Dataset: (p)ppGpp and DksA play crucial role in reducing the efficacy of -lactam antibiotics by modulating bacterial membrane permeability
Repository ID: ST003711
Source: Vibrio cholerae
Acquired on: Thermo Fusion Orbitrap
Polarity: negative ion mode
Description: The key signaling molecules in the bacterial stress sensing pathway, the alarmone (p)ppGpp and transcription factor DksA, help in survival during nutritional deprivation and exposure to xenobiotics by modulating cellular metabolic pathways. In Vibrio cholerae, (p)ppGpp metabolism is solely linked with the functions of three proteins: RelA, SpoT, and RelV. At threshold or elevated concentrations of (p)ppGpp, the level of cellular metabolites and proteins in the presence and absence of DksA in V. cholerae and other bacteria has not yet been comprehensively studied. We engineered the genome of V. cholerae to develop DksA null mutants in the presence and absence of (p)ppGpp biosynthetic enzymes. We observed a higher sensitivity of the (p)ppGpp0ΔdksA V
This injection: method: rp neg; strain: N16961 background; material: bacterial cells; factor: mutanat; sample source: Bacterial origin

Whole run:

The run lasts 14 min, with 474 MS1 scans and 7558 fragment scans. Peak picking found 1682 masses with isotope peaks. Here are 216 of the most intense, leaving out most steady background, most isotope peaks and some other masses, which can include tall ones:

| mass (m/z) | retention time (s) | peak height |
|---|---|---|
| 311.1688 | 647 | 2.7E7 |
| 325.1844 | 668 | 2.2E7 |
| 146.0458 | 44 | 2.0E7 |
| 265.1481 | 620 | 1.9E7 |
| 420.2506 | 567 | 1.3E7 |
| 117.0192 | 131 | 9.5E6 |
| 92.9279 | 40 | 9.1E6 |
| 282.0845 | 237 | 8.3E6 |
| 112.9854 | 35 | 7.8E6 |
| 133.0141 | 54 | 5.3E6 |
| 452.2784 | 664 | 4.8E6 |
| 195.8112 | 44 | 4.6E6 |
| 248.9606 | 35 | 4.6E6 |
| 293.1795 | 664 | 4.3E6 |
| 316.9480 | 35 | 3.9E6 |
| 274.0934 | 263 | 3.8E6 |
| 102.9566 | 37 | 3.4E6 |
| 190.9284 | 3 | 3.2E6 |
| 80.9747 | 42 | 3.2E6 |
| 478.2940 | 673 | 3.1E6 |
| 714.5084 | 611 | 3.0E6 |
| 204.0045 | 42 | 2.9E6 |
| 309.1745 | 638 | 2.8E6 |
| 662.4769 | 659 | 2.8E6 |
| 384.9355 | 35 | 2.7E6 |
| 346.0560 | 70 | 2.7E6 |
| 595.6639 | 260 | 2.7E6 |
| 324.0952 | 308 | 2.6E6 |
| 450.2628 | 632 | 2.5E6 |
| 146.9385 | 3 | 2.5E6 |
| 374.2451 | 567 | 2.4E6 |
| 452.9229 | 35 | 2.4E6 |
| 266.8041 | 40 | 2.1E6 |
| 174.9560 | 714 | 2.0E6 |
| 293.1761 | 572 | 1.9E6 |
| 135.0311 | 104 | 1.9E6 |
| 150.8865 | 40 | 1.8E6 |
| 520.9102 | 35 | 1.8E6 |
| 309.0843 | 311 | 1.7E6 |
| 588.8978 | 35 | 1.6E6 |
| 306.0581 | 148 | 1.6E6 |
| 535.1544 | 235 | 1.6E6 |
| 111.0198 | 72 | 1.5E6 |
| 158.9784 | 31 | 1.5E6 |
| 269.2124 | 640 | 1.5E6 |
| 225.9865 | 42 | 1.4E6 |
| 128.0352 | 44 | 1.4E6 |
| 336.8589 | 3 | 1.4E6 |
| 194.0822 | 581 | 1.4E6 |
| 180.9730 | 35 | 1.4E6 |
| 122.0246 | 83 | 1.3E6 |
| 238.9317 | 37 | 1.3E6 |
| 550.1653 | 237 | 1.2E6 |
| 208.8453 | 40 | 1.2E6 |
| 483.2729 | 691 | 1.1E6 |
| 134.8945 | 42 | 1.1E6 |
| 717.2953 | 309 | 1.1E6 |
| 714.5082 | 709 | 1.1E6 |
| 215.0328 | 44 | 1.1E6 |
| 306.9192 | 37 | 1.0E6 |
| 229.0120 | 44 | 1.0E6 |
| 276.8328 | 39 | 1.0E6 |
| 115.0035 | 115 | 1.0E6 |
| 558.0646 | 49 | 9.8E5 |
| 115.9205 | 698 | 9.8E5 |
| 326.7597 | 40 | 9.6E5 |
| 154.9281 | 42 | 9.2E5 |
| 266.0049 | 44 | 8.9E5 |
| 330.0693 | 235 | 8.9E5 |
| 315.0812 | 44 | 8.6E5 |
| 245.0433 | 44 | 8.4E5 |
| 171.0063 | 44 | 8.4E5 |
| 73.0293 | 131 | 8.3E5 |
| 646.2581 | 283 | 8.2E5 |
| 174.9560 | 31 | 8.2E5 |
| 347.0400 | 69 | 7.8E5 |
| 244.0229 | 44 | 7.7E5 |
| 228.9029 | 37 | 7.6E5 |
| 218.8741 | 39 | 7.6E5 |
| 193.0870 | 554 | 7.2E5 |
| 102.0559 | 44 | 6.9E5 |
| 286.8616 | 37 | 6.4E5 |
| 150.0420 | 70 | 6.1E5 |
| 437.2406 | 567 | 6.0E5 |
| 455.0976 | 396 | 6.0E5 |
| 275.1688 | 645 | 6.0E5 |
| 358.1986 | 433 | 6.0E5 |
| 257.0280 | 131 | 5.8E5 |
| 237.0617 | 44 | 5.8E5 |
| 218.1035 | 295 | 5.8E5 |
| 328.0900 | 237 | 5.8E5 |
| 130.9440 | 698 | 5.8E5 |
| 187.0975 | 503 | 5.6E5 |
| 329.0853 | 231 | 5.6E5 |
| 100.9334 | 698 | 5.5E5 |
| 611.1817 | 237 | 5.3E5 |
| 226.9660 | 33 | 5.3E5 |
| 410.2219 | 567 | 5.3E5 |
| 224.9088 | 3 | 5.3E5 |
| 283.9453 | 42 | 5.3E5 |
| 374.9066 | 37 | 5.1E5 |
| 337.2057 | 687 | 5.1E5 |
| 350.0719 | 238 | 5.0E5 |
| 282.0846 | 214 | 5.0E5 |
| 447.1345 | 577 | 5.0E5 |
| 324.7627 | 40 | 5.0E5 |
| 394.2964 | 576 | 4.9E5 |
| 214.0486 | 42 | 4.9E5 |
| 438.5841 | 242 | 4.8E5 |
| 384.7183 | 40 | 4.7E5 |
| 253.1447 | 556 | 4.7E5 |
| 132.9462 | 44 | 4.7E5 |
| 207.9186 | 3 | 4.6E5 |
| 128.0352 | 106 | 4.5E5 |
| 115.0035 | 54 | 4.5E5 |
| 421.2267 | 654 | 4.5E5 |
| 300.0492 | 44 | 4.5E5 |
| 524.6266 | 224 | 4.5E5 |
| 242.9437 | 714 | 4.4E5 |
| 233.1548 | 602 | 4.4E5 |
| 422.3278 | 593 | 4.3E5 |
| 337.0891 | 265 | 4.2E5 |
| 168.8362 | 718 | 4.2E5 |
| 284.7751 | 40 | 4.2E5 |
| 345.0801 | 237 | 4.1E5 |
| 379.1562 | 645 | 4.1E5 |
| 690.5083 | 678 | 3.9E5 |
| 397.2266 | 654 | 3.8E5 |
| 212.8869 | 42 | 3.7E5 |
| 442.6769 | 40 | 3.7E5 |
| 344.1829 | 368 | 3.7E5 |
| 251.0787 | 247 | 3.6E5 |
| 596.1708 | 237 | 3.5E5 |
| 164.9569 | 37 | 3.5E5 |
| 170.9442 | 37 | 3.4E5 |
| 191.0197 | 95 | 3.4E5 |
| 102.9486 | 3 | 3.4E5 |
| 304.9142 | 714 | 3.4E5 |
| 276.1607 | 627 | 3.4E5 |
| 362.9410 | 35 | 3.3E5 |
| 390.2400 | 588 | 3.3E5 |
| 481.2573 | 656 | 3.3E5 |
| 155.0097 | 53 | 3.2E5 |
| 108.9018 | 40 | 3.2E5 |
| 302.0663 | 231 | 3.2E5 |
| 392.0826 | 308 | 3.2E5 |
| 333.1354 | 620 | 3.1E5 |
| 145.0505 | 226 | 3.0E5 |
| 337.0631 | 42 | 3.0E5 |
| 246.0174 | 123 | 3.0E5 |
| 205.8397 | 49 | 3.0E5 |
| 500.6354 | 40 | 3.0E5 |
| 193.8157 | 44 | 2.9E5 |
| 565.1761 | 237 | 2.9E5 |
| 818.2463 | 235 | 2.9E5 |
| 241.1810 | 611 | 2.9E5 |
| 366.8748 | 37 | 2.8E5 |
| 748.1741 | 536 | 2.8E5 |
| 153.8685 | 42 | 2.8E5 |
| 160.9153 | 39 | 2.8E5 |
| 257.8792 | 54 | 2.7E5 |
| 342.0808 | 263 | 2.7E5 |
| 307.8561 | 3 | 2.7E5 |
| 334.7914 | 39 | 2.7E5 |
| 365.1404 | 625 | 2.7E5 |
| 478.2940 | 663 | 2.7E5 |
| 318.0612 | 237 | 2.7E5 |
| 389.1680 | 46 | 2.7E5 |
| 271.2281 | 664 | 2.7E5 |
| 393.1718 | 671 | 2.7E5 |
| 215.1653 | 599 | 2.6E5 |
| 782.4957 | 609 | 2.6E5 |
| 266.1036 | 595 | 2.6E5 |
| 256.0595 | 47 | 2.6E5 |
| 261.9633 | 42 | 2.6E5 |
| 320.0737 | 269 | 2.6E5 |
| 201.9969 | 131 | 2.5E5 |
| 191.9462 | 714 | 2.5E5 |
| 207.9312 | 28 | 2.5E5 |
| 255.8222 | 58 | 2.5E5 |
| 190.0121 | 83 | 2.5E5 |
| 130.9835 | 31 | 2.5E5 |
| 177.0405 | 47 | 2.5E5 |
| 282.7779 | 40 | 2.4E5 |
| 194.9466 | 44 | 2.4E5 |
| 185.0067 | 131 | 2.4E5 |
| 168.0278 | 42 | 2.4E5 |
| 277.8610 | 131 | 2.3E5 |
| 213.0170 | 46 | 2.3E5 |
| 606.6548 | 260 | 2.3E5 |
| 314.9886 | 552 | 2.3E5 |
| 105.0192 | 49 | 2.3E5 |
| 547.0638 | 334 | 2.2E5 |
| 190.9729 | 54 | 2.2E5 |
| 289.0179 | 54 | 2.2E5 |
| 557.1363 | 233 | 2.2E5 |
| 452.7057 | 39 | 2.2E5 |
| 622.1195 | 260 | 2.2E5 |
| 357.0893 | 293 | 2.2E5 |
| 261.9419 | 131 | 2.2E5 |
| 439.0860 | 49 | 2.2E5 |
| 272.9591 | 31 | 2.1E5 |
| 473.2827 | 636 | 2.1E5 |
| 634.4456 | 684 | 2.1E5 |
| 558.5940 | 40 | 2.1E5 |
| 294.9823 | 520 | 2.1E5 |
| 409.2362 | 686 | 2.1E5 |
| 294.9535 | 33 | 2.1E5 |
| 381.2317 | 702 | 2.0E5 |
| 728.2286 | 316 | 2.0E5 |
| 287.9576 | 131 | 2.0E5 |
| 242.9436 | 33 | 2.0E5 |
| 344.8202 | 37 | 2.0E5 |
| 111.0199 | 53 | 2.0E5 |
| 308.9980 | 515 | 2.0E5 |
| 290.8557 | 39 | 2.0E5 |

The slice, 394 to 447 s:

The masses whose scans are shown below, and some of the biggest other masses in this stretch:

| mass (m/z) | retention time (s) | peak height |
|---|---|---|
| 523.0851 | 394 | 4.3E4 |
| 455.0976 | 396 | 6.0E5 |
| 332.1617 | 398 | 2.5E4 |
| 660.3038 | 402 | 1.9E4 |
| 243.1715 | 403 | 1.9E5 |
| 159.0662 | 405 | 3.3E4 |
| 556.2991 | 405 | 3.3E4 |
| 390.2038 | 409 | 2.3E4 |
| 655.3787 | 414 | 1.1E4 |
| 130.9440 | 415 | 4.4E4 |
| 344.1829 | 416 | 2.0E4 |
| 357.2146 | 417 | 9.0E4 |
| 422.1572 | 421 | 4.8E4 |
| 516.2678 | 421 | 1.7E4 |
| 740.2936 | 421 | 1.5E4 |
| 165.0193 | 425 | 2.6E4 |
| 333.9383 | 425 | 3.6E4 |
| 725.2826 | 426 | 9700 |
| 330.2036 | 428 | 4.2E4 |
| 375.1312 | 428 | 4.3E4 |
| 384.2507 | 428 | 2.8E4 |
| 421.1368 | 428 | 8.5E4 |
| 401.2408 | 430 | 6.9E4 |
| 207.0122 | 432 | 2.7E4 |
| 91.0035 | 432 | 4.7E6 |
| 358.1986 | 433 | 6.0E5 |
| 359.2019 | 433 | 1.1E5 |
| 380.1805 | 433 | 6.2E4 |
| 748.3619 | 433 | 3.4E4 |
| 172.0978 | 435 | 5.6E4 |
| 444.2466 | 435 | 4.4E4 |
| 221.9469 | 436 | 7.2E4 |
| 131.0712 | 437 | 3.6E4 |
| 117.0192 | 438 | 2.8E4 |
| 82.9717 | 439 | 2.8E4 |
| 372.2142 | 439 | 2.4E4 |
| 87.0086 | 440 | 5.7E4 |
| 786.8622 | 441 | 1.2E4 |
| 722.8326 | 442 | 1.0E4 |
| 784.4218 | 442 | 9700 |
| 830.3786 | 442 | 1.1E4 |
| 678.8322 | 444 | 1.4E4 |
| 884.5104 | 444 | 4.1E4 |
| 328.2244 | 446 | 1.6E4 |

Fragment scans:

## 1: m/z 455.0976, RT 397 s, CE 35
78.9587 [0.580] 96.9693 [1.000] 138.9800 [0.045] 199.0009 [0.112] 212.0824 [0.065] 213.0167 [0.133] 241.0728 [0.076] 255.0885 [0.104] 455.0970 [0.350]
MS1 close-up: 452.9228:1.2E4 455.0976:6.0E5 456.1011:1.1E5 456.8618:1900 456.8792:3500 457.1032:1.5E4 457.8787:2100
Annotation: [M-H]-, C17H21N4O9P, Cc1cc2nc3c(O)nc(=O)nc-3n(CC(O)C(O)C(O)COP(=O)(O)O)c2cc1C, flavin mononucleotide [level 2]. Compound class: Nucleosides, nucleotides, and analogues / Flavin nucleotides.
Annotated peaks:
m/z 455.0970 C17H20N4O9P- precursor
m/z 255.0885 C13H11N4O2- (piece *Cn1c2nc(=O)nc(O)c-2nc2cc(C)c(C)cc21)
m/z 241.0728 C12H9N4O2- (piece *n1c2nc(=O)nc(O)c-2nc2cc(C)c(C)cc21)
m/z 213.0167 C5H10O7P- (piece *CC(O)C(O)C(O)COP(=O)(O)O)
m/z 212.0824 C12H10N3O-
m/z 199.0009 C4H8O7P- (piece *C(O)C(O)C(O)COP(=O)(O)O)
m/z 138.9800 C2H4O5P-
m/z 96.9693 H2O4P- dihydrogen phosphate
m/z 78.9587 O3P- metaphosphate

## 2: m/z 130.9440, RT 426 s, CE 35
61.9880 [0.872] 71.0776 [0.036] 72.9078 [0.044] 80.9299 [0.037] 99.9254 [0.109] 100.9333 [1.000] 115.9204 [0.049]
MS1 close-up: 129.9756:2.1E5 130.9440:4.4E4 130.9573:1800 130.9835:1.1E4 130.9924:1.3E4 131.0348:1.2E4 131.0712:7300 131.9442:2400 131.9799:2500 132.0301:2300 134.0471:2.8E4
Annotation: Reads as inorganic or metal-containing ion. Estimated probability 0.80. The spectrum may be mixed.

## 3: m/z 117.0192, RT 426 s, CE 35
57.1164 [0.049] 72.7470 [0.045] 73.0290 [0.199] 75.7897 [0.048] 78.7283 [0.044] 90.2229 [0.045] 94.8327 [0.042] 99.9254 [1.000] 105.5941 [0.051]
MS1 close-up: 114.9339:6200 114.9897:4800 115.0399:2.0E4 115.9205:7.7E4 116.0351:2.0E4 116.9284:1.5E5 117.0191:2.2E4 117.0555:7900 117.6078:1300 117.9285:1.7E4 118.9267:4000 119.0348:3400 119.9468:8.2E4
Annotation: Ion formula C4H5O4-; adduct and structure open. Some main peaks are unassigned, so the spectrum may be mixed. The spectrum may be mixed.

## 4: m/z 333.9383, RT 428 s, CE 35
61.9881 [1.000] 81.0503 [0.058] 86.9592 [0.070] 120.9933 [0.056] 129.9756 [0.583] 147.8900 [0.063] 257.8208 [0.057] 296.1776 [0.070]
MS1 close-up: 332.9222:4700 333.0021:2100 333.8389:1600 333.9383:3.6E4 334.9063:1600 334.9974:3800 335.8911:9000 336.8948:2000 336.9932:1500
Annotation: Probably not a sample metabolite as such: salt cluster ion, C4NO7F6Na2-. A better scan would help confirm this. Estimated probability 0.95.

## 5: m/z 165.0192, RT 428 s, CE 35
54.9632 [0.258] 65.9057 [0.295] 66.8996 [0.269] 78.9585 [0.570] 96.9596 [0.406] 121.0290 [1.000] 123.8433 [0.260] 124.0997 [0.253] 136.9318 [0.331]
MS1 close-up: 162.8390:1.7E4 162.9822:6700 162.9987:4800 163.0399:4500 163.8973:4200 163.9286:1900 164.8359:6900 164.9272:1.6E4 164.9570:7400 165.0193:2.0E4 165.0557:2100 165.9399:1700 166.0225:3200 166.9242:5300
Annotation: Ion C8H5O4-, likely [M-H]- of C8H6O4; structure open. Some main peaks are unassigned, so the spectrum may be mixed. The spectrum may be mixed.

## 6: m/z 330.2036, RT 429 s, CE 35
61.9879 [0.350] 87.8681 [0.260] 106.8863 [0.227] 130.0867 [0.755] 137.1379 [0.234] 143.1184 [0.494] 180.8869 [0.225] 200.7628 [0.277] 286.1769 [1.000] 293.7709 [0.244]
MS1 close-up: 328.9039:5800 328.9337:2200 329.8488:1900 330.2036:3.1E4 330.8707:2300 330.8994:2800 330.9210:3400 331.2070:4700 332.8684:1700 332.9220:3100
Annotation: Ion formula C15H28N3O5-; adduct and structure open. Estimated probability 0.97.
Annotated peaks:
m/z 286.1769 C13H24N3O4- loss of C2H4O
m/z 143.1184 C7H15N2O- loss of C8H13NO4
m/z 130.0867 C6H12NO2-

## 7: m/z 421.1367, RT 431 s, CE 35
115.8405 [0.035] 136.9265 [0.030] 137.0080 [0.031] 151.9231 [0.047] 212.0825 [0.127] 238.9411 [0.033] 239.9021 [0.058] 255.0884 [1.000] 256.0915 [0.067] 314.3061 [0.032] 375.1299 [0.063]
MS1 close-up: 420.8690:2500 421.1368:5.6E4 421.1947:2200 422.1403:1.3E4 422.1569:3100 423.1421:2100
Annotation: Ion formula C18H21N4O8-; adduct and structure open. Estimated probability 1.00. Class: Pteridines and derivatives.
Annotated peaks:
m/z 375.1299 C17H19N4O6- loss of CH2O2
m/z 255.0884 C13H11N4O2- loss of C5H10O6
m/z 212.0825 C12H10N3O-

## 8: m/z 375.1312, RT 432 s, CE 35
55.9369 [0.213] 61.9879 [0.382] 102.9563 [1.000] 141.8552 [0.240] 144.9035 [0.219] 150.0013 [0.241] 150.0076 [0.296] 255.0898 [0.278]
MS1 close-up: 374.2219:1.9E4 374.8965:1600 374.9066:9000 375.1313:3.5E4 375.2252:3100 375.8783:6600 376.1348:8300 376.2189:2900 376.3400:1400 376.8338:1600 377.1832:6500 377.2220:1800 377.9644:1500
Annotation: Ion formula C17H19N4O6-; adduct and structure open. Another ion of the same compound would help confirm this. Some main peaks are unassigned, so the spectrum may be mixed.

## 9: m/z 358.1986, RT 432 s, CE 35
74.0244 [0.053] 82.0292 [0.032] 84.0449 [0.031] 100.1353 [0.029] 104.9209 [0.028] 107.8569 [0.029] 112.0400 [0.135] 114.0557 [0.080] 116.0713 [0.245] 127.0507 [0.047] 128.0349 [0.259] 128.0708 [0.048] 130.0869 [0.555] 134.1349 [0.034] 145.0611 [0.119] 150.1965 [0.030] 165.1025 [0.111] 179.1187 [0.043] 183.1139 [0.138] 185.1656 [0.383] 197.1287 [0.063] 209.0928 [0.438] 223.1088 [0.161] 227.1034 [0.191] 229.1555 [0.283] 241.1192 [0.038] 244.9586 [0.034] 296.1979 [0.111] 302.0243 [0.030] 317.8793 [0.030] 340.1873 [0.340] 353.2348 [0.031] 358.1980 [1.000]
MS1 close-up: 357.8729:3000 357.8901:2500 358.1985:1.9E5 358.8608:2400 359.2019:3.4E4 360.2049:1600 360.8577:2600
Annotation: Ion C16H28N3O6-, likely [M-H]- of C16H29N3O6; structure open. Estimated probability 0.99. Class: Carboxylic acids and derivatives.
Annotated peaks:
m/z 358.1980 C16H28N3O6- precursor
m/z 340.1873 C16H26N3O5- loss of H2O
m/z 296.1979 C15H26N3O3- loss of CH2O3
m/z 241.1192 C11H17N2O4- loss of C5H11NO2
m/z 229.1555 C11H21N2O3- loss of C5H7NO3
m/z 227.1034 C10H15N2O4- loss of C6H13NO2
m/z 223.1088 C11H15N2O3- loss of C5H13NO3
m/z 209.0928 C10H13N2O3- loss of C6H15NO3
m/z 197.1287 C10H17N2O2- loss of C6H11NO4
m/z 185.1656 C10H21N2O- loss of C6H7NO5
m/z 183.1139 C9H15N2O2- loss of C7H13NO4
m/z 179.1187 C10H15N2O- loss of C6H13NO5
m/z 165.1025 C9H13N2O- loss of C7H15NO5
m/z 145.0611 C5H9N2O3-
m/z 130.0869 C6H12NO2-
m/z 128.0708 C6H10NO2-
m/z 128.0349 C5H6NO3-
m/z 127.0507 C5H7N2O2-
m/z 116.0713 C5H10NO2-
m/z 114.0557 C5H8NO2-
m/z 112.0400 C5H6NO2-
m/z 84.0449 C4H6NO-
m/z 82.0292 C4H4NO-
m/z 74.0244 C2H4NO2-
Possible structures for C16H29N3O6 [M-H]- (probability):
Glu-Val-Ile, CCC(C)C(NC(=O)C(NC(=O)C(N)CCC(=O)O)C(C)C)C(=O)O (10%)
Glu-Val-Leu, CC(C)CC(NC(=O)C(NC(=O)C(N)CCC(=O)O)C(C)C)C(=O)O (10%)
not listed (80%)

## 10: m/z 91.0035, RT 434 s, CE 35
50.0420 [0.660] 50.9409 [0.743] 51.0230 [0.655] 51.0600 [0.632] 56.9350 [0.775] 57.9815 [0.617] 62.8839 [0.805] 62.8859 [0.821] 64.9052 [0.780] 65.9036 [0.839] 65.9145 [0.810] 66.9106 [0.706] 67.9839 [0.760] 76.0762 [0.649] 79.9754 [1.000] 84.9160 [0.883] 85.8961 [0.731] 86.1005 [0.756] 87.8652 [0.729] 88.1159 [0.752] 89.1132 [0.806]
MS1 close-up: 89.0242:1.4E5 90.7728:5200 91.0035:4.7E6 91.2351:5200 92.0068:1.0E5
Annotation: Reads as inorganic or metal-containing ion. Estimated probability 0.65.

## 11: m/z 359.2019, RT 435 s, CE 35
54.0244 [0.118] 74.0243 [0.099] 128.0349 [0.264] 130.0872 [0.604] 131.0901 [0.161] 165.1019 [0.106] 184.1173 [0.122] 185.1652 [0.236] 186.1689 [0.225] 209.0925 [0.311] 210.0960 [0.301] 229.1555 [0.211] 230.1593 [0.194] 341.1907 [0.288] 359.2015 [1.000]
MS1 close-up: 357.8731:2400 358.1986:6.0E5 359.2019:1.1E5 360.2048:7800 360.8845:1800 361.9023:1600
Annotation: Ion C16H28N3O6-, likely [M-H]- of C16H29N3O6; structure open. Estimated probability 0.93. Class: Carboxylic acids and derivatives. The selected precursor is its M+1 isotope peak.

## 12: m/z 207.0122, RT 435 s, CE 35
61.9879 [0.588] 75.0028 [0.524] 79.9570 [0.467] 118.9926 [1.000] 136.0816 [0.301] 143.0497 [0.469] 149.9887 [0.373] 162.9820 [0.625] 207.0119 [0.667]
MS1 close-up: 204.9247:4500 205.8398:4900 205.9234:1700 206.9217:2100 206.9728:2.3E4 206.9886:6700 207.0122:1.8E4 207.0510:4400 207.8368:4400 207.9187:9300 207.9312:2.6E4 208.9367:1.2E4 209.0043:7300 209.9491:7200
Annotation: Ion formula C10H7O3S-; adduct and structure open. Some main peaks are unassigned, so the spectrum may be mixed. The spectrum may be mixed.

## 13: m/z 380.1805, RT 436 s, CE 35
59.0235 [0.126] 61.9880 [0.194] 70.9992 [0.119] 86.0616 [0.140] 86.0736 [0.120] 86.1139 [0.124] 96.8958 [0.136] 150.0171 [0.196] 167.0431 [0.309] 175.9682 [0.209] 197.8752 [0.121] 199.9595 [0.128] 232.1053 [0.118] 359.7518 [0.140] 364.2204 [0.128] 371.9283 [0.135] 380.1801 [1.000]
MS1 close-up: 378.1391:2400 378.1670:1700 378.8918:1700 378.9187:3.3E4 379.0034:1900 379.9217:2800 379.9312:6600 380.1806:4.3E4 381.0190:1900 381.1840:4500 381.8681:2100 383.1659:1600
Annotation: Elutes with scan 9, and the two masses fit one molecule, C16H29N3O6, as [M-H]- there and [M+Na-2H]- here. That would make the ion C16H27N3NaO6-.

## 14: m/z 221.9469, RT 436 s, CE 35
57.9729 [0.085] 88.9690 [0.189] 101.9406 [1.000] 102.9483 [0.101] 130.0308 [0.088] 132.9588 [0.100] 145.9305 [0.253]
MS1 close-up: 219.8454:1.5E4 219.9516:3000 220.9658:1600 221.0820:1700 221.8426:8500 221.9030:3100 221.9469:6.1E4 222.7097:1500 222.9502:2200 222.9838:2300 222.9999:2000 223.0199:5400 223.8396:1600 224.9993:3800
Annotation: Reads as inorganic or metal-containing ion. Estimated probability 0.80.

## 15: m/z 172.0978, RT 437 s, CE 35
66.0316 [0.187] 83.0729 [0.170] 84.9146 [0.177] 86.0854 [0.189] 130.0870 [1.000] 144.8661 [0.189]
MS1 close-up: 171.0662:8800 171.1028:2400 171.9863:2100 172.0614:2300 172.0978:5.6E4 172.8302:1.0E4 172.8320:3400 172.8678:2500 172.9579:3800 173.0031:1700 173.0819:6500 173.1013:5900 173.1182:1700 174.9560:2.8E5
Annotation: Ion C8H14NO3-, likely [M-H]- of C8H15NO3; structure open. Estimated probability 0.97. Class: Carboxylic acids and derivatives.
Annotated peaks:
m/z 130.0870 C6H12NO2- loss of C2H2O
Possible structures for C8H15NO3 [M-H]- (probability):
N-acetyl-l-leucine, CC(=O)NC(CC(C)C)C(=O)O (30%)
6-Acetamidohexanoic acid, CC(=O)NCCCCCC(=O)O (11%)
N-Acetyl-allo-isoleucine, CCC(C)C(NC(C)=O)C(=O)O (5%)
not listed (54%)

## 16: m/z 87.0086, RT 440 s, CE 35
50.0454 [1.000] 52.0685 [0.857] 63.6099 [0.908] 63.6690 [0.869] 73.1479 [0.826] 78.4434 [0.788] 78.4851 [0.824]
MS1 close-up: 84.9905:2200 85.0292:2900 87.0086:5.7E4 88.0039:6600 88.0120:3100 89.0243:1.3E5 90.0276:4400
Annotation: Tentative composition C3H3O3-. Possibly formed in the source. Some main peaks are unassigned, so the spectrum may be mixed.

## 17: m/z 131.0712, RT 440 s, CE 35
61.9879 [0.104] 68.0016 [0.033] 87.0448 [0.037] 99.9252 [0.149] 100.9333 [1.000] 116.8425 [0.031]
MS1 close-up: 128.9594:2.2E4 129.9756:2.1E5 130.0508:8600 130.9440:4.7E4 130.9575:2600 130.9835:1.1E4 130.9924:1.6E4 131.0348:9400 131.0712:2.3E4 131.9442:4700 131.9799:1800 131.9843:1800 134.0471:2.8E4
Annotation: Reads as inorganic or metal-containing ion. Estimated probability 0.80. The spectrum may be mixed.

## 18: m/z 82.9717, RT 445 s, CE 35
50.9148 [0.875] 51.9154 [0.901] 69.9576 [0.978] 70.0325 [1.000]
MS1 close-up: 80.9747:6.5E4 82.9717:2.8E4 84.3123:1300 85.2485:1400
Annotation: Reads as inorganic or metal-containing ion. Estimated probability 0.65.

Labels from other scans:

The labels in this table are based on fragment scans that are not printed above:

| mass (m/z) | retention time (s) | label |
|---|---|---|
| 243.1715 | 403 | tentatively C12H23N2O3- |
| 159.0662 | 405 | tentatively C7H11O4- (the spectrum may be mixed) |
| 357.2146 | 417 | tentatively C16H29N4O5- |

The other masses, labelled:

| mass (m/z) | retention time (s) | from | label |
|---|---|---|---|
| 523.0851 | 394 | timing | probably [M-H+HCOONa]- of the molecule that gives 455.0976 (putatively flavin mononucleotide) |
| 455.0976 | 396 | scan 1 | putatively flavin mononucleotide, C17H21N4O9P [M-H]- |
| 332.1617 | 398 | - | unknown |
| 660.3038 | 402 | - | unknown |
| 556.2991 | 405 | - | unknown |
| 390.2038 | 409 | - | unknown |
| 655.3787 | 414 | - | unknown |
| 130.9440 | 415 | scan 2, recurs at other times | probably an inorganic or metal-containing ion (perhaps background, or a peak's tail) |
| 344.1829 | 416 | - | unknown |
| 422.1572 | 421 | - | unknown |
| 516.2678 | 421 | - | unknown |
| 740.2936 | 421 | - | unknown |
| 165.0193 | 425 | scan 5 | probably C8H6O4 [M-H]- (the spectrum may be mixed) |
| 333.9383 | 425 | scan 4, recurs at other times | probably a salt cluster ion (perhaps background, or a peak's tail) |
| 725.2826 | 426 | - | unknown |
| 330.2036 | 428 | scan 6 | C15H28N3O5- |
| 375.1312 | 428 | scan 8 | probably C17H19N4O6- (the spectrum may be mixed) |
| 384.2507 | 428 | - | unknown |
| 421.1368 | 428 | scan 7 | C18H21N4O8- |
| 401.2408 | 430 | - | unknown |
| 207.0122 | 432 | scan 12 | probably C10H7O3S- (the spectrum may be mixed) |
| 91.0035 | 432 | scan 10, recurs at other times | probably an inorganic or metal-containing ion (perhaps background, or a peak's tail) |
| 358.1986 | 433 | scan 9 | probably C16H29N3O6 [M-H]- |
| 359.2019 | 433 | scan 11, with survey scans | probably an isotope peak of 358.1986 |
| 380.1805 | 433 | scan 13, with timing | probably [M+Na-2H]- of the molecule that gives 358.1986 (C16H29N3O6) |
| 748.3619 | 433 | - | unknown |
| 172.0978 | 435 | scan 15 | probably C8H15NO3 [M-H]- |
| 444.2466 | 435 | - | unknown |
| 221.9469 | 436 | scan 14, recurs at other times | probably an inorganic or metal-containing ion (perhaps background, or a peak's tail) |
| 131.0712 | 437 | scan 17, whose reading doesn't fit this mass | unknown |
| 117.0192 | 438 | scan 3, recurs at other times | probably C4H5O4- (the spectrum may be mixed) (perhaps background, or a peak's tail) |
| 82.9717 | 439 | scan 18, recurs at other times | probably an inorganic or metal-containing ion (perhaps background, or a peak's tail) |
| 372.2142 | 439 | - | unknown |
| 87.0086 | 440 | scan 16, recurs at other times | tentatively C3H3O3- (the spectrum may be mixed) (perhaps background, or a peak's tail) |
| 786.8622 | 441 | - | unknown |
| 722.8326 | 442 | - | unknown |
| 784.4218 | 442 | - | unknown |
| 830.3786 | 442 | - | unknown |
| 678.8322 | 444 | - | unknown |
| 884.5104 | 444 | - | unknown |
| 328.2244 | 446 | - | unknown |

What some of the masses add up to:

- At 396 s, 2 masses probably come from one molecule, putatively flavin mononucleotide (C17H21N4O9P): 455.0976 [M-H]- and 523.0851 [M-H+HCOONa]-.
- At 433 s, 2 masses probably come from one molecule, C16H29N3O6: 358.1986 [M-H]- and 380.1805 [M+Na-2H]-.